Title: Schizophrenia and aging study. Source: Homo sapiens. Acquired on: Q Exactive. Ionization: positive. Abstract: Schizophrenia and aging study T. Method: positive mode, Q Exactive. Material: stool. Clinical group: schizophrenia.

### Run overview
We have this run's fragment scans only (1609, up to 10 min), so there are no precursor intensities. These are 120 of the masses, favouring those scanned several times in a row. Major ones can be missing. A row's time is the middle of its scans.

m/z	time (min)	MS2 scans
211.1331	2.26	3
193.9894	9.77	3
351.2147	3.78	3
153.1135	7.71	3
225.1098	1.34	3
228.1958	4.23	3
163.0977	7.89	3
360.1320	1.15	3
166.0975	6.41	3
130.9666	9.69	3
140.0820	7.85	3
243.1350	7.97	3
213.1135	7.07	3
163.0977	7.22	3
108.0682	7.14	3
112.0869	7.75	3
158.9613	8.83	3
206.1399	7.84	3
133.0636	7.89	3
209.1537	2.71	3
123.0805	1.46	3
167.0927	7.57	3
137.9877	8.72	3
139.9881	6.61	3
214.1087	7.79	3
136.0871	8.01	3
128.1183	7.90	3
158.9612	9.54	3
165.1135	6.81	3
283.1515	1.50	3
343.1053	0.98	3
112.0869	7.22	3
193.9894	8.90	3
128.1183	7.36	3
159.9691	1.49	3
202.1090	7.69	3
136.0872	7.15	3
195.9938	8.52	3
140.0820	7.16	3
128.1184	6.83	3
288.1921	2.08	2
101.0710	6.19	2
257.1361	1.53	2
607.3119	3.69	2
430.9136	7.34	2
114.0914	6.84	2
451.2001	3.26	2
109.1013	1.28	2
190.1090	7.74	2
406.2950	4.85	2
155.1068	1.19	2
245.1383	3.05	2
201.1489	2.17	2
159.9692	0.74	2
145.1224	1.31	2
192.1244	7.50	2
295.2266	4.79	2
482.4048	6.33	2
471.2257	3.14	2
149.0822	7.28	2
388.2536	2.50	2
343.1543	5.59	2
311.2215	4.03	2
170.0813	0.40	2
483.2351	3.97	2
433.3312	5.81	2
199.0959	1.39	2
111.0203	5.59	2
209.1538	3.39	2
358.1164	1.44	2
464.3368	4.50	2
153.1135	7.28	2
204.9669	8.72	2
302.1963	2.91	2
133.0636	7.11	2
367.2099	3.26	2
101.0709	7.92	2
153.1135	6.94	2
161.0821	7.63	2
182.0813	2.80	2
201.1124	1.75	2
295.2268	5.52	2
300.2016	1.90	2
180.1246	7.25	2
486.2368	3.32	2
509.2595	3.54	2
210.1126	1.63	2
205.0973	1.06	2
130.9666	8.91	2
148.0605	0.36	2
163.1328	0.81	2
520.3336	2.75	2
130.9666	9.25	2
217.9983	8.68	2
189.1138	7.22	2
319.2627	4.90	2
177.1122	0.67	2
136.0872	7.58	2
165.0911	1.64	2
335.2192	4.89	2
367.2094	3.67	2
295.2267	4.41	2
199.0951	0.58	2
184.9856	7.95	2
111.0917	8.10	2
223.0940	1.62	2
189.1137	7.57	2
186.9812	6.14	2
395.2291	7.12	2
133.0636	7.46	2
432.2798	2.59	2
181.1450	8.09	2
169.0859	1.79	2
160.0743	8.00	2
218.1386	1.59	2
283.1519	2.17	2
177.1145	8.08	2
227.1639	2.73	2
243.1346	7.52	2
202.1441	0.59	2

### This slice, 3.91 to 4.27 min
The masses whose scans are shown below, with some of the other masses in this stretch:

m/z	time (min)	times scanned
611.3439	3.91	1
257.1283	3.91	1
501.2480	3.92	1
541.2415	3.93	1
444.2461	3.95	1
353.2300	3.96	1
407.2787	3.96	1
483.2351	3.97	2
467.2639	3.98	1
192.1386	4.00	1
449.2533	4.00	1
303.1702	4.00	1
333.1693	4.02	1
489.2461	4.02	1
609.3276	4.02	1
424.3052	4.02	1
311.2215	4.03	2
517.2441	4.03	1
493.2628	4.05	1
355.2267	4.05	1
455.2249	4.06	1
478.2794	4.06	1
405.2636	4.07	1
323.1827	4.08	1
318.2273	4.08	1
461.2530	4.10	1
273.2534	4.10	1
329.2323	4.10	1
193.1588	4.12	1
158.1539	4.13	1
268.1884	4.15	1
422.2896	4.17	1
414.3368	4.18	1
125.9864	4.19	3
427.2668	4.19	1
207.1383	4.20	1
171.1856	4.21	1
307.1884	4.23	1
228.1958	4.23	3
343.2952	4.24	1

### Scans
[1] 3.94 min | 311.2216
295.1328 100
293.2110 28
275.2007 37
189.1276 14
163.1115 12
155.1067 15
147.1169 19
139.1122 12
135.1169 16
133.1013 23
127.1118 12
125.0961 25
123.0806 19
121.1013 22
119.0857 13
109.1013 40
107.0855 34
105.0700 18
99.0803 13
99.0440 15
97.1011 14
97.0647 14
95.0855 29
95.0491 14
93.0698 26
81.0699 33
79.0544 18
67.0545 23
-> Ion formula C18H31O4+; adduct and structure open.
Fragment ions: 293.2110 C18H29O3+ (H2O lost); 275.2007 C18H27O2+ (2 H2O lost); 163.1115 C11H15O+; 155.1067 C9H15O2+; 147.1169 C11H15+; 139.1122 C9H15O+; 135.1169 C10H15+; 133.1013 C10H13+; 127.1118 C8H15O+; 125.0961 C8H13O+; 123.0806 C8H11O+; 121.1013 C9H13+; 119.0857 C9H11+; 109.1013 C8H13+; 107.0855 C8H11+; 105.0700 C8H9+; 99.0803 C6H11O+; 99.0440 C5H7O2+; 97.1011 C7H13+; 97.0647 C6H9O+; 95.0855 C7H11+; 95.0491 C6H7O+; 93.0698 C7H9+; 81.0699 C6H9+; 79.0544 C6H7+; 67.0545 C5H7+

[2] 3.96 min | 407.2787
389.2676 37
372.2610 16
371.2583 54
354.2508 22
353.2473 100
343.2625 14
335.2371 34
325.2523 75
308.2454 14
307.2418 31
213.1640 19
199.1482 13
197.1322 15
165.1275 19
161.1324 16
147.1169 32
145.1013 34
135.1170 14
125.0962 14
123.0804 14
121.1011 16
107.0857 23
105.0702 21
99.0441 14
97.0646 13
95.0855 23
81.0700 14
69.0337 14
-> [M+H]+ of C24H38O5; probably 3-alpha-7-beta-12-keto, CC(CCC(=O)O)C1CCC2C3C(O)CC4CC(O)CCC4(C)C3CC(=O)C12C or a near isomer.
Fragment ions: 371.2583 C24H35O3+ (2 H2O lost); 353.2473 C24H33O2+ (3 H2O lost); 343.2625 C23H35O2+ (CH2O2 + H2O lost); 335.2371 C24H31O+; 325.2523 C23H33O+; 307.2418 C23H31+; 213.1640 C16H21+; 199.1482 C15H19+; 197.1322 C15H17+; 165.1275 C11H17O+; 161.1324 C12H17+; 147.1169 C11H15+; 145.1013 C11H13+; 135.1170 C10H15+; 125.0962 C8H13O+; 123.0804 C8H11O+; 121.1011 C9H13+; 107.0857 C8H11+; 105.0702 C8H9+; 99.0441 C5H7O2+; 97.0646 C6H9O+; 95.0855 C7H11+; 81.0700 C6H9+; 69.0337 C4H5O+
Ranked candidates for C24H38O5 [M+H]+: 3-alpha-7-beta-12-keto, CC(CCC(=O)O)C1CCC2C3C(O)CC4CC(O)CCC4(C)C3CC(=O)C12C 26%; CC(CCC(=O)O)C1CCC2C3CCC4CC(O)CCC4(C)C3C(O)C(=O)C12C 14%; 3alpha,9alpha-Dihydroxy-11-oxo-5beta-cholan-24-oic Acid, CC(CCC(=O)O)C1CCC2C3CCC4CC(O)CCC4(C)C3(O)C(=O)CC12C 6%; none of these 54%

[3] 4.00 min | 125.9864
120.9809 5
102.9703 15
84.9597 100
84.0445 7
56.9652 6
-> Probably not a sample metabolite as such: calcium adduct ion, CaC3H4NO2+.

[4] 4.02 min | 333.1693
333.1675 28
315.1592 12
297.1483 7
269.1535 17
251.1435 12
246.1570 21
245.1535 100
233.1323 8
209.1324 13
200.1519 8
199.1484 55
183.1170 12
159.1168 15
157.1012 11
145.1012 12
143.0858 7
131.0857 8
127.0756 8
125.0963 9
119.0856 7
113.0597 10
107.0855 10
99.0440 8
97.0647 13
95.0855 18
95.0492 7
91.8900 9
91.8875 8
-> Ion formula C19H25O5+; adduct and structure open.
Fragment ions: 333.1675 C19H25O5+ precursor; 315.1592 C19H23O4+ (H2O lost); 297.1483 C19H21O3+ (2 H2O lost); 269.1535 C18H21O2+ (CH2O2 + H2O lost); 251.1435 C18H19O+; 245.1535 C16H21O2+ (C3H4O3 lost); 233.1323 C18H17+; 209.1324 C16H17+; 199.1484 C15H19+; 183.1170 C14H15+; 159.1168 C12H15+; 157.1012 C12H13+; 145.1012 C11H13+; 143.0858 C11H11+; 131.0857 C10H11+; 127.0756 C7H11O2+; 125.0963 C8H13O+; 119.0856 C9H11+; 113.0597 C6H9O2+; 107.0855 C8H11+; 99.0440 C5H7O2+; 97.0647 C6H9O+; 95.0855 C7H11+; 95.0492 C6H7O+

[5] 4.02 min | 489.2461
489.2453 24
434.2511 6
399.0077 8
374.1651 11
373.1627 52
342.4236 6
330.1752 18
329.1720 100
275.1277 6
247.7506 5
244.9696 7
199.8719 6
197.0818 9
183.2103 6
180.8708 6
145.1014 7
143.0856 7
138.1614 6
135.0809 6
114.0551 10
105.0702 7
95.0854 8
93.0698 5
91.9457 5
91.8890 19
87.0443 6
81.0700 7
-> Tentative composition C25H38NaO8+.
Fragment ions: 489.2453 C25H38NaO8+ precursor; 373.1627 C19H26NaO6+; 329.1720 C18H26NaO4+; 275.1277 C16H19O4+; 197.0818 C10H13O4+; 183.2103 C13H27+; 145.1014 C11H13+; 143.0856 C11H11+; 135.0809 C9H11O+; 105.0702 C8H9+; 95.0854 C7H11+; 93.0698 C7H9+; 87.0443 C4H7O2+; 81.0700 C6H9+

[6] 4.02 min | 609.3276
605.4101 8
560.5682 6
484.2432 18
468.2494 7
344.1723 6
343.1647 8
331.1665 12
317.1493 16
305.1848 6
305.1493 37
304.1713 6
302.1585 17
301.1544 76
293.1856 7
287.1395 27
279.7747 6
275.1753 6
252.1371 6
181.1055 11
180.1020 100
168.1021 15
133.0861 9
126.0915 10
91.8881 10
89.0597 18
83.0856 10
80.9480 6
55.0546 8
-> Ion C33H45N4O7+, likely [M+H]+ of C33H44N4O7; structure open. A better scan would help confirm this.
Fragment ions: 484.2432 C26H34N3O6+; 468.2494 C26H34N3O5+; 343.1647 C19H23N2O4+; 317.1493 C17H21N2O4+; 305.1493 C16H21N2O4+; 301.1544 C17H21N2O3+; 293.1856 C16H25N2O3+; 287.1395 C16H19N2O3+; 275.1753 C16H23N2O2+; 180.1020 C10H14NO2+; 168.1021 C9H14NO2+; 126.0915 C7H12NO+; 83.0856 C6H11+; 55.0546 C4H7+

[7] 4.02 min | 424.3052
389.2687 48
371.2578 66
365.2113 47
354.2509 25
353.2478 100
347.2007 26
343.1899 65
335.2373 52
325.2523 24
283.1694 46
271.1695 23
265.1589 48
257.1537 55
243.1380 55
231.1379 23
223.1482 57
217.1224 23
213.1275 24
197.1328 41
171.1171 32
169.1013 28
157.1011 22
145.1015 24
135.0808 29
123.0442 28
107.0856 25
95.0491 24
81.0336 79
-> Appears at about the same time as scan 2, and the two masses fit one molecule, C24H38O5, as [M+H]+ there and [M+NH4]+ here. Tentatively 3-alpha-7-beta-12-keto, CC(CCC(=O)O)C1CCC2C3C(O)CC4CC(O)CCC4(C)C3CC(=O)C12C (C24H38O5, [M+NH4]+).
Fragment ions: 389.2687 C24H37O4+ (H2O + NH3 lost); 371.2578 C24H35O3+ (2 H2O + NH3 lost); 353.2478 C24H33O2+; 335.2373 C24H31O+; 325.2523 C23H33O+; 231.1379 C15H19O2+; 223.1482 C17H19+; 217.1224 C14H17O2+; 213.1275 C15H17O+; 197.1328 C15H17+; 171.1171 C13H15+; 169.1013 C13H13+; 157.1011 C12H13+; 145.1015 C11H13+; 135.0808 C9H11O+; 123.0442 C7H7O2+; 107.0856 C8H11+; 95.0491 C6H7O+; 81.0336 C5H5O+
Ranked candidates for C24H38O5 [M+NH4]+: 3-alpha-7-beta-12-keto, CC(CCC(=O)O)C1CCC2C3C(O)CC4CC(O)CCC4(C)C3CC(=O)C12C 58%; 3beta,7alpha,12alpha-Trihydroxychol-5-en-24-oic Acid, CC(CCC(=O)O)C1CCC2C3C(O)C=C4CC(O)CCC4(C)C3CC(O)C12C 5%; 7-Ketodeoxycholic acid, CC(CCC(=O)O)C1CCC2C3C(=O)CC4CC(O)CCC4(C)C3CC(O)C12C 4%; none of these 33%

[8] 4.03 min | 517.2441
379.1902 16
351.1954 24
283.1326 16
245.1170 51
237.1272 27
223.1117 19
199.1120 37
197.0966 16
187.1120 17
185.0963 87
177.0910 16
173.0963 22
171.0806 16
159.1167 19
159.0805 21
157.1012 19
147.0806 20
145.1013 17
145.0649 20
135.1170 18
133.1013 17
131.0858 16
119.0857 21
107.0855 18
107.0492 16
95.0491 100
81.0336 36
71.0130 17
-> Ion C28H37O9+, likely [M+H]+ of C28H36O9; structure open.
Fragment ions: 379.1902 C24H27O4+; 351.1954 C23H27O3+; 283.1326 C18H19O3+; 245.1170 C15H17O3+; 237.1272 C17H17O+; 223.1117 C16H15O+; 199.1120 C14H15O+; 197.0966 C14H13O+; 187.1120 C13H15O+; 185.0963 C13H13O+; 177.0910 C11H13O2+; 173.0963 C12H13O+; 171.0806 C12H11O+; 159.1167 C12H15+; 159.0805 C11H11O+; 157.1012 C12H13+; 147.0806 C10H11O+; 145.1013 C11H13+; 145.0649 C10H9O+; 135.1170 C10H15+; 133.1013 C10H13+; 131.0858 C10H11+; 119.0857 C9H11+; 107.0855 C8H11+; 107.0492 C7H7O+; 95.0491 C6H7O+; 81.0336 C5H5O+; 71.0130 C3H3O2+

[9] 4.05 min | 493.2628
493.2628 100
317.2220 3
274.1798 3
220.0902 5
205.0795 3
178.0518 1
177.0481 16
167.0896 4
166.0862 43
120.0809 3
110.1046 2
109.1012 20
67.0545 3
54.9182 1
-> [M+H]+, C28H36N4O2S, O=C1C2C3CCC(C3)C2C(=O)N1CC1CCCCC1CN1CCN(c2nsc3ccccc23)CC1, Lurasidone [level 2] The isomer Oc1c2c(c(O)n1CC1CCCCC1CN1CCN(c3nsc4ccccc34)CC1)C1CCC2C1 fits about as well.
Fragment ions: 493.2628 C28H37N4O2S+ precursor; 317.2220 C19H29N2O2+; 220.0902 C11H14N3S+; 205.0795 C11H13N2S+; 177.0481 C9H9N2S+; 166.0862 C9H12NO2+; 120.0809 C8H10N+; 109.1012 C8H13+; 67.0545 C5H7+

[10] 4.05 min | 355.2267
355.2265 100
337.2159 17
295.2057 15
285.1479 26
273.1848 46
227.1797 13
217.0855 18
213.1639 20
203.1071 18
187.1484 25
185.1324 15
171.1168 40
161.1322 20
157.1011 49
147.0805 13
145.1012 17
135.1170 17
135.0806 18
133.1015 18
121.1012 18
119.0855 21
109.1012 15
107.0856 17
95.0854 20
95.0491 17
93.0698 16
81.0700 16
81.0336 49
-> Ion formula C23H31O3+; adduct and structure open.
Fragment ions: 355.2265 C23H31O3+ precursor; 337.2159 C23H29O2+ (H2O lost); 295.2057 C21H27O+ (C2H4O2 lost); 285.1479 C18H21O3+ (C5H10 lost); 273.1848 C18H25O2+ (C5H6O lost); 227.1797 C17H23+; 217.0855 C13H13O3+; 213.1639 C16H21+; 203.1071 C13H15O2+; 187.1484 C14H19+; 185.1324 C14H17+; 171.1168 C13H15+; 161.1322 C12H17+; 157.1011 C12H13+; 147.0805 C10H11O+; 145.1012 C11H13+; 135.1170 C10H15+; 135.0806 C9H11O+; 133.1015 C10H13+; 121.1012 C9H13+; 119.0855 C9H11+; 109.1012 C8H13+; 107.0856 C8H11+; 95.0854 C7H11+; 95.0491 C6H7O+; 93.0698 C7H9+; 81.0700 C6H9+; 81.0336 C5H5O+

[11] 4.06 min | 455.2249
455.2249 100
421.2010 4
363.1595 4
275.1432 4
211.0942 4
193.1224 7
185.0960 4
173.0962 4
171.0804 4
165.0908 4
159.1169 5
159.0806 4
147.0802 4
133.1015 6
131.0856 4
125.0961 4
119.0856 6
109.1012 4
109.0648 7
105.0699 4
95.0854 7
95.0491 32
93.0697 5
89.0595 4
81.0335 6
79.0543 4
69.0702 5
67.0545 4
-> Tentative composition C21H36NaO9+.
Fragment ions: 455.2249 C21H36NaO9+ precursor; 211.0942 C9H16NaO4+; 193.1224 C12H17O2+; 185.0960 C13H13O+; 173.0962 C12H13O+; 171.0804 C12H11O+; 165.0908 C10H13O2+; 159.1169 C12H15+; 159.0806 C11H11O+; 147.0802 C10H11O+; 133.1015 C10H13+; 131.0856 C10H11+; 125.0961 C8H13O+; 119.0856 C9H11+; 109.1012 C8H13+; 109.0648 C7H9O+; 105.0699 C8H9+; 95.0854 C7H11+; 95.0491 C6H7O+; 93.0697 C7H9+; 89.0595 C4H9O2+; 81.0335 C5H5O+; 79.0543 C6H7+; 69.0702 C5H9+; 67.0545 C5H7+

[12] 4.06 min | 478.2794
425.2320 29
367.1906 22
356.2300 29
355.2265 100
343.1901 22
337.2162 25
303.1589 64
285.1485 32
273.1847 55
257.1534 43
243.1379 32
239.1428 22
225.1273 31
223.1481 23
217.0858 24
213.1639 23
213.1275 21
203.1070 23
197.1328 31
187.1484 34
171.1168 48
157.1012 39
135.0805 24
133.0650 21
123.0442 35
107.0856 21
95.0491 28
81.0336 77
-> Ion C26H40NO7+, likely [M+NH4]+ of C26H36O7; structure open.
Fragment ions: 425.2320 C26H33O5+ (2 H2O + NH3 lost); 367.1906 C23H27O4+; 355.2265 C23H31O3+; 343.1901 C21H27O4+; 337.2162 C23H29O2+; 303.1589 C18H23O4+; 285.1485 C18H21O3+; 273.1847 C18H25O2+; 257.1534 C17H21O2+; 243.1379 C16H19O2+; 239.1428 C17H19O+; 225.1273 C16H17O+; 223.1481 C17H19+; 217.0858 C13H13O3+; 213.1639 C16H21+; 213.1275 C15H17O+; 203.1070 C13H15O2+; 197.1328 C15H17+; 187.1484 C14H19+; 171.1168 C13H15+; 157.1012 C12H13+; 135.0805 C9H11O+; 133.0650 C9H9O+; 123.0442 C7H7O2+; 107.0856 C8H11+; 95.0491 C6H7O+; 81.0336 C5H5O+

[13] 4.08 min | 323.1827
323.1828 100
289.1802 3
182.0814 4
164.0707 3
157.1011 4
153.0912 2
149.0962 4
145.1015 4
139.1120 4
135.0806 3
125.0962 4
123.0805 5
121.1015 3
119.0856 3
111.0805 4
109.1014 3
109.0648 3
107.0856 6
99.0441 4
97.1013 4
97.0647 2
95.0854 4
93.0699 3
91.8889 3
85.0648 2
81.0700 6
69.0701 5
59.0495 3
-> Ion C16H28NaO5+, likely [M+Na]+ of C16H28O5; structure open. Another ion of the same compound would help confirm this.
Fragment ions: 323.1828 C16H28NaO5+ precursor; 157.1011 C12H13+; 153.0912 C9H13O2+; 149.0962 C10H13O+; 145.1015 C11H13+; 139.1120 C9H15O+; 135.0806 C9H11O+; 125.0962 C8H13O+; 123.0805 C8H11O+; 121.1015 C9H13+; 119.0856 C9H11+; 111.0805 C7H11O+; 109.1014 C8H13+; 109.0648 C7H9O+; 107.0856 C8H11+; 99.0441 C5H7O2+; 97.1013 C7H13+; 97.0647 C6H9O+; 95.0854 C7H11+; 93.0699 C7H9+; 85.0648 C5H9O+; 81.0700 C6H9+; 69.0701 C5H9+; 59.0495 C3H7O+

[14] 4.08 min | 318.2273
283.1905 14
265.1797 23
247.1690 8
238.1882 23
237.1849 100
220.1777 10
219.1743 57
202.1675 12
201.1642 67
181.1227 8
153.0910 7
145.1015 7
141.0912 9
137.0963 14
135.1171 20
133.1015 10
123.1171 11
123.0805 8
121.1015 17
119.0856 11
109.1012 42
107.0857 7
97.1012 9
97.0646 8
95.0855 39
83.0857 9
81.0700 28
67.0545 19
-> Appears at about the same time as scan 13, and the two masses fit one molecule, C16H28O5, as [M+Na]+ there and [M+NH4]+ here. The ion is then C16H32NO5+.
Fragment ions: 283.1905 C16H27O4+ (H2O + NH3 lost); 265.1797 C16H25O3+ (2 H2O + NH3 lost); 247.1690 C16H23O2+; 237.1849 C15H25O2+; 219.1743 C15H23O+; 201.1642 C15H21+; 153.0910 C9H13O2+; 145.1015 C11H13+; 141.0912 C8H13O2+; 137.0963 C9H13O+; 135.1171 C10H15+; 133.1015 C10H13+; 123.1171 C9H15+; 123.0805 C8H11O+; 121.1015 C9H13+; 119.0856 C9H11+; 109.1012 C8H13+; 107.0857 C8H11+; 97.1012 C7H13+; 97.0646 C6H9O+; 95.0855 C7H11+; 83.0857 C6H11+; 81.0700 C6H9+; 67.0545 C5H7+

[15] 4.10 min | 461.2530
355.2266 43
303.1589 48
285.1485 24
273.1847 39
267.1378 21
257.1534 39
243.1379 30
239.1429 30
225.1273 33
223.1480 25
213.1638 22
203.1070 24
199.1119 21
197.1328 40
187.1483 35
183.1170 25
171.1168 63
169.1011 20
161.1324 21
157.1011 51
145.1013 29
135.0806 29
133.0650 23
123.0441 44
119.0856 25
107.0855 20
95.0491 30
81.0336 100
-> Elutes with scan 12, and together they fit one molecule, C26H36O7, as [M+NH4]+ there and [M+H]+ here. That would make the ion C26H37O7+.
Fragment ions: 355.2266 C23H31O3+; 303.1589 C18H23O4+; 285.1485 C18H21O3+; 273.1847 C18H25O2+; 267.1378 C18H19O2+; 257.1534 C17H21O2+; 243.1379 C16H19O2+; 239.1429 C17H19O+; 225.1273 C16H17O+; 223.1480 C17H19+; 213.1638 C16H21+; 203.1070 C13H15O2+; 199.1119 C14H15O+; 197.1328 C15H17+; 187.1483 C14H19+; 183.1170 C14H15+; 171.1168 C13H15+; 169.1011 C13H13+; 161.1324 C12H17+; 157.1011 C12H13+; 145.1013 C11H13+; 135.0806 C9H11O+; 133.0650 C9H9O+; 123.0441 C7H7O2+; 119.0856 C9H11+; 107.0855 C8H11+; 95.0491 C6H7O+; 81.0336 C5H5O+

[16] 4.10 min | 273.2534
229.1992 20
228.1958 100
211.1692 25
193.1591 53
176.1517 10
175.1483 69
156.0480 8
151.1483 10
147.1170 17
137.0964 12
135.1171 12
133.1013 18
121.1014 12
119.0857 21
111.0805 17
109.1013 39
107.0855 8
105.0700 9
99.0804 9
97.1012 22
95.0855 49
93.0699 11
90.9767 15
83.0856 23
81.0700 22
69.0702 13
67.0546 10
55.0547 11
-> Neutral losses: C2H7N to 228.1958. Fragments with one fitting formula: 151.1483 C11H19+, 109.1013 C8H13+, 99.0804 C6H11O+, 97.1012 C7H13+, 95.0855 C7H11+, 83.0856 C6H11+, 81.0700 C6H9+, 69.0702 C5H9+, 67.0546 C5H7+, 55.0547 C4H7+. Candidate ion formulas, none certain: C15H33N2O2+, score 0.22.

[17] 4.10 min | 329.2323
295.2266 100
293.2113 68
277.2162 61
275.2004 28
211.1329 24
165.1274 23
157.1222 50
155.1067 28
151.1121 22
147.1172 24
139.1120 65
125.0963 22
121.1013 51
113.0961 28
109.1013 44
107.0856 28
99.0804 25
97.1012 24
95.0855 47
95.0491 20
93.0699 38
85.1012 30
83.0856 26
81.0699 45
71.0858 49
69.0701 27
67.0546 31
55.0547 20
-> Ion C18H33O5+, likely [M+H]+ of C18H32O5; structure open.
Fragment ions: 293.2113 C18H29O3+ (2 H2O lost); 275.2004 C18H27O2+ (3 H2O lost); 211.1329 C12H19O3+; 165.1274 C11H17O+; 157.1222 C9H17O2+; 155.1067 C9H15O2+; 151.1121 C10H15O+; 147.1172 C11H15+; 139.1120 C9H15O+; 125.0963 C8H13O+; 121.1013 C9H13+; 113.0961 C7H13O+; 109.1013 C8H13+; 107.0856 C8H11+; 99.0804 C6H11O+; 97.1012 C7H13+; 95.0855 C7H11+; 95.0491 C6H7O+; 93.0699 C7H9+; 85.1012 C6H13+; 83.0856 C6H11+; 81.0699 C6H9+; 71.0858 C5H11+; 69.0701 C5H9+; 67.0546 C5H7+; 55.0547 C4H7+

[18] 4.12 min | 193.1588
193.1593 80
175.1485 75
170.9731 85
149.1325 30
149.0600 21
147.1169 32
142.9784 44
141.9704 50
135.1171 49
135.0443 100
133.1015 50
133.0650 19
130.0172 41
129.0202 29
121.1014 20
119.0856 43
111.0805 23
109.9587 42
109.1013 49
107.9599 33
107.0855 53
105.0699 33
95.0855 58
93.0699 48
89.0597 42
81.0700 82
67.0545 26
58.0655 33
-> Ion formula C13H21O+; adduct and structure open.
Fragment ions: 193.1593 C13H21O+ precursor; 175.1485 C13H19+ (H2O lost); 149.1325 C11H17+ (C2H4O lost); 147.1169 C11H15+ (C2H6O lost); 135.1171 C10H15+ (C3H6O lost); 133.1015 C10H13+ (C3H8O lost); 121.1014 C9H13+ (C4H8O lost); 119.0856 C9H11+ (C4H10O lost); 111.0805 C7H11O+ (C6H10 lost); 109.1013 C8H13+ (C5H8O lost); 107.0855 C8H11+ (C5H10O lost); 105.0699 C8H9+ (C5H12O lost); 95.0855 C7H11+ (C6H10O lost); 93.0699 C7H9+; 81.0700 C6H9+; 67.0545 C5H7+

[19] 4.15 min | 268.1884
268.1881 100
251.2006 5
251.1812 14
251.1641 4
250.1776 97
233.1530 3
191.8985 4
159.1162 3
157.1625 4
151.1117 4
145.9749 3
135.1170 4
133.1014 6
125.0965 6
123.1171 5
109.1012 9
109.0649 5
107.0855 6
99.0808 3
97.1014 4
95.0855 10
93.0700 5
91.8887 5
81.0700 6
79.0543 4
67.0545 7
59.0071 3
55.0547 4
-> Neutral losses: H2O to 250.1776. Fragments with one fitting formula: 67.0545 C5H7+. Candidate ion formulas, none certain: C13H27NNaO3+, score 0.26.

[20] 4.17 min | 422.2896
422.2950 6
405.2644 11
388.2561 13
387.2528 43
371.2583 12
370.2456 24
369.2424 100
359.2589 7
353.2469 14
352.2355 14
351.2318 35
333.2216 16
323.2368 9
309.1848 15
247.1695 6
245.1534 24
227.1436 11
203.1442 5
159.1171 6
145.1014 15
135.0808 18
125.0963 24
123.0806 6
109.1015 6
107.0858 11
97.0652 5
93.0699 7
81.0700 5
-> Ion C24H40NO5+, likely [M+NH4]+ of C24H36O5; structure open.
Fragment ions: 422.2950 C24H40NO5+ precursor; 405.2644 C24H37O5+ (NH3 lost); 387.2528 C24H35O4+ (H2O + NH3 lost); 369.2424 C24H33O3+ (2 H2O + NH3 lost); 359.2589 C23H35O3+ (CH5NO2 lost); 351.2318 C24H31O2+; 333.2216 C24H29O+; 323.2368 C23H31O+; 309.1848 C21H25O2+; 247.1695 C16H23O2+; 245.1534 C16H21O2+; 227.1436 C16H19O+; 159.1171 C12H15+; 145.1014 C11H13+; 135.0808 C9H11O+; 125.0963 C8H13O+; 123.0806 C8H11O+; 109.1015 C8H13+; 107.0858 C8H11+; 97.0652 C6H9O+; 93.0699 C7H9+; 81.0700 C6H9+
Ranked candidates for C24H36O5 [M+NH4]+: 3a-7,12-diketo-cholanic-acid, CC(CCC(=O)O)C1CCC2C3C(=O)CC4CC(O)CCC4(C)C3CC(=O)C12C 15%; 3alpha,12alpha-Dihydroxy-6-oxo-5beta-chol-7-en-24-oic Acid, CC(CCC(=O)O)C1CCC2C3=CC(=O)C4CC(O)CCC4(C)C3CC(O)C21C 6%; 6,7-diketolithocholic acid, CC(CCC(=O)O)C1CCC2C3C(=O)C(=O)C4CC(O)CCC4(C)C3CCC12C 5%; none of these 74%

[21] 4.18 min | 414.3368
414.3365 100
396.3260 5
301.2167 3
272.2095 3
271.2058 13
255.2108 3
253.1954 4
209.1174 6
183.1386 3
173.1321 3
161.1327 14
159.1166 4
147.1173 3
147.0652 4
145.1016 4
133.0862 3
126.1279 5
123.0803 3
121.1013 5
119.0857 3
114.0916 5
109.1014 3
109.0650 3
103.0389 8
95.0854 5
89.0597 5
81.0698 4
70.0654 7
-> Tentatively Solasodine, CC1CCC2(NC1)OC1CC3C4CC=C5CC(O)CCC5(C)C4CCC3(C)C1C2C (C27H43NO2, [M+H]+).
Fragment ions: 414.3365 C27H44NO2+ precursor; 396.3260 C27H42NO+ (H2O lost); 301.2167 C20H29O2+; 271.2058 C19H27O+; 255.2108 C19H27+; 253.1954 C19H25+; 183.1386 C11H19O2+; 173.1321 C13H17+; 161.1327 C12H17+; 159.1166 C12H15+; 147.1173 C11H15+; 145.1016 C11H13+; 126.1279 C8H16N+; 123.0803 C8H11O+; 121.1013 C9H13+; 119.0857 C9H11+; 114.0916 C6H12NO+; 109.1014 C8H13+; 109.0650 C7H9O+; 95.0854 C7H11+; 81.0698 C6H9+; 70.0654 C4H8N+
Ranked candidates for C27H43NO2 [M+H]+: Solasodine, CC1CCC2(NC1)OC1CC3C4CC=C5CC(O)CCC5(C)C4CCC3(C)C1C2C 55%; CC1CCC2(NC1)OC1CC3C4CCC5CCC=C(O)C5(C)C4CCC3(C)C1C2C 9%; none of these 36%

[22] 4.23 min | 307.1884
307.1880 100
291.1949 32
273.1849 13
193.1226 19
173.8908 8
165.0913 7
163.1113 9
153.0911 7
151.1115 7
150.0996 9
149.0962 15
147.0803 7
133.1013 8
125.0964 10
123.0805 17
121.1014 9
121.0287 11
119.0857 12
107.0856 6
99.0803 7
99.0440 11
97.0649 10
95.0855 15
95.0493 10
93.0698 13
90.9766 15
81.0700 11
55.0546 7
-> Tentative composition C16H28NaO4+. The call may need more than this one scan.
Fragment ions: 307.1880 C16H28NaO4+ precursor; 193.1226 C12H17O2+; 165.0913 C10H13O2+; 163.1113 C11H15O+; 153.0911 C9H13O2+; 151.1115 C10H15O+; 149.0962 C10H13O+; 147.0803 C10H11O+; 133.1013 C10H13+; 125.0964 C8H13O+; 123.0805 C8H11O+; 121.1014 C9H13+; 121.0287 C7H5O2+; 119.0857 C9H11+; 107.0856 C8H11+; 99.0803 C6H11O+; 99.0440 C5H7O2+; 97.0649 C6H9O+; 95.0855 C7H11+; 95.0493 C6H7O+; 93.0698 C7H9+; 81.0700 C6H9+; 55.0546 C4H7+

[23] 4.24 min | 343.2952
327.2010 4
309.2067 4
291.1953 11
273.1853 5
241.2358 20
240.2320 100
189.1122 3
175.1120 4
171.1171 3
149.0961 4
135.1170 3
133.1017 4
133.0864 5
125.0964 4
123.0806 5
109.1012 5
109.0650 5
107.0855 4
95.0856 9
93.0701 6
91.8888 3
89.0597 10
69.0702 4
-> Ion formula C19H39N2O3+; adduct and structure open.
Fragment ions: 240.2320 C15H30NO+; 125.0964 C8H13O+; 123.0806 C8H11O+; 109.1012 C8H13+; 109.0650 C7H9O+; 95.0856 C7H11+; 93.0701 C7H9+; 69.0702 C5H9+

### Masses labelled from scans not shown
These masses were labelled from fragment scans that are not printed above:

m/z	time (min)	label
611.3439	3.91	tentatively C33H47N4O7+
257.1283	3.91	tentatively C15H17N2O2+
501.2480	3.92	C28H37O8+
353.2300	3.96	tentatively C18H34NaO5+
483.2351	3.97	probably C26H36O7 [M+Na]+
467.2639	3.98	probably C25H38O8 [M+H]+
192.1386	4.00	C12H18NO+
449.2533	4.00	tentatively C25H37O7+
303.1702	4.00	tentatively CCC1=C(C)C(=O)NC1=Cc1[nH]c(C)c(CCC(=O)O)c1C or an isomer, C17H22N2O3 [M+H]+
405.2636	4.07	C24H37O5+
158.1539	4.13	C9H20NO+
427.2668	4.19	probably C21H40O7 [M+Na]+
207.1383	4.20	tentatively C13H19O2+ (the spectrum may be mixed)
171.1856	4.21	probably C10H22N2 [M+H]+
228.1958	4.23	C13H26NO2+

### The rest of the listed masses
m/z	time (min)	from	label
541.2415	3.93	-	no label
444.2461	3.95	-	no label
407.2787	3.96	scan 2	likely 3-alpha-7-beta-12-keto or an isomer, C24H38O5 [M+H]+
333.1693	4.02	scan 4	C19H25O5+
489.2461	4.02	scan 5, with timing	probably [M+Na]+ of the molecule that gives 467.2639 (C25H38O8)
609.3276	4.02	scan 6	probably C33H44N4O7 [M+H]+
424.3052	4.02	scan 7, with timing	probably [M+NH4]+ of the molecule that gives 407.2787 (likely 3-alpha-7-beta-12-keto or an isomer)
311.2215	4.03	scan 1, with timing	probably [M+H-H2O]+ of the molecule that gives 329.2323 (C18H32O5)
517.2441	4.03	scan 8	probably C28H36O9 [M+H]+
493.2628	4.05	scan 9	putatively Lurasidone or an isomer, C28H36N4O2S [M+H]+
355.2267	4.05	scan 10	C23H31O3+
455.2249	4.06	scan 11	tentatively C21H36NaO9+
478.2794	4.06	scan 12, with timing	probably [M+NH4]+ of the molecule that gives 461.2530 (C26H36O7)
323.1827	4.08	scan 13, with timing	probably [M+Na]+ of the molecule that gives 318.2273 (C16H28O5)
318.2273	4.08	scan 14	probably C16H28O5 [M+NH4]+
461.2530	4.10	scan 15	probably C26H36O7 [M+H]+
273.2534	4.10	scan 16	no label
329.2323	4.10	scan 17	probably C18H32O5 [M+H]+
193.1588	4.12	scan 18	C13H21O+
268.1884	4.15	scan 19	no label
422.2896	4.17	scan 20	probably C24H36O5 [M+NH4]+
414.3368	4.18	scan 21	tentatively Solasodine, C27H43NO2 [M+H]+
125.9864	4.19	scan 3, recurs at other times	probably a calcium adduct ion (perhaps background, or a peak's tail)
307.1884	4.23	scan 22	tentatively C16H28NaO4+
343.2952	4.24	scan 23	C19H39N2O3+

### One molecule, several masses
- At 3.96 min, 2 masses probably come from one molecule, likely 3-alpha-7-beta-12-keto or an isomer (C24H38O5): 407.2787 [M+H]+ and 424.3052 [M+NH4]+.
- At 3.98 min, 2 masses probably come from one molecule, C25H38O8: 467.2639 [M+H]+ and 489.2461 [M+Na]+.
- At 4.08 min, 2 masses probably come from one molecule, C16H28O5: 318.2273 [M+NH4]+ and 323.1827 [M+Na]+.
- At 4.10 min, 2 masses probably come from one molecule, C26H36O7: 461.2530 [M+H]+ and 478.2794 [M+NH4]+.
- At 4.10 min, 2 masses probably come from one molecule, C18H32O5: 329.2323 [M+H]+ and 311.2215 [M+H-H2O]+.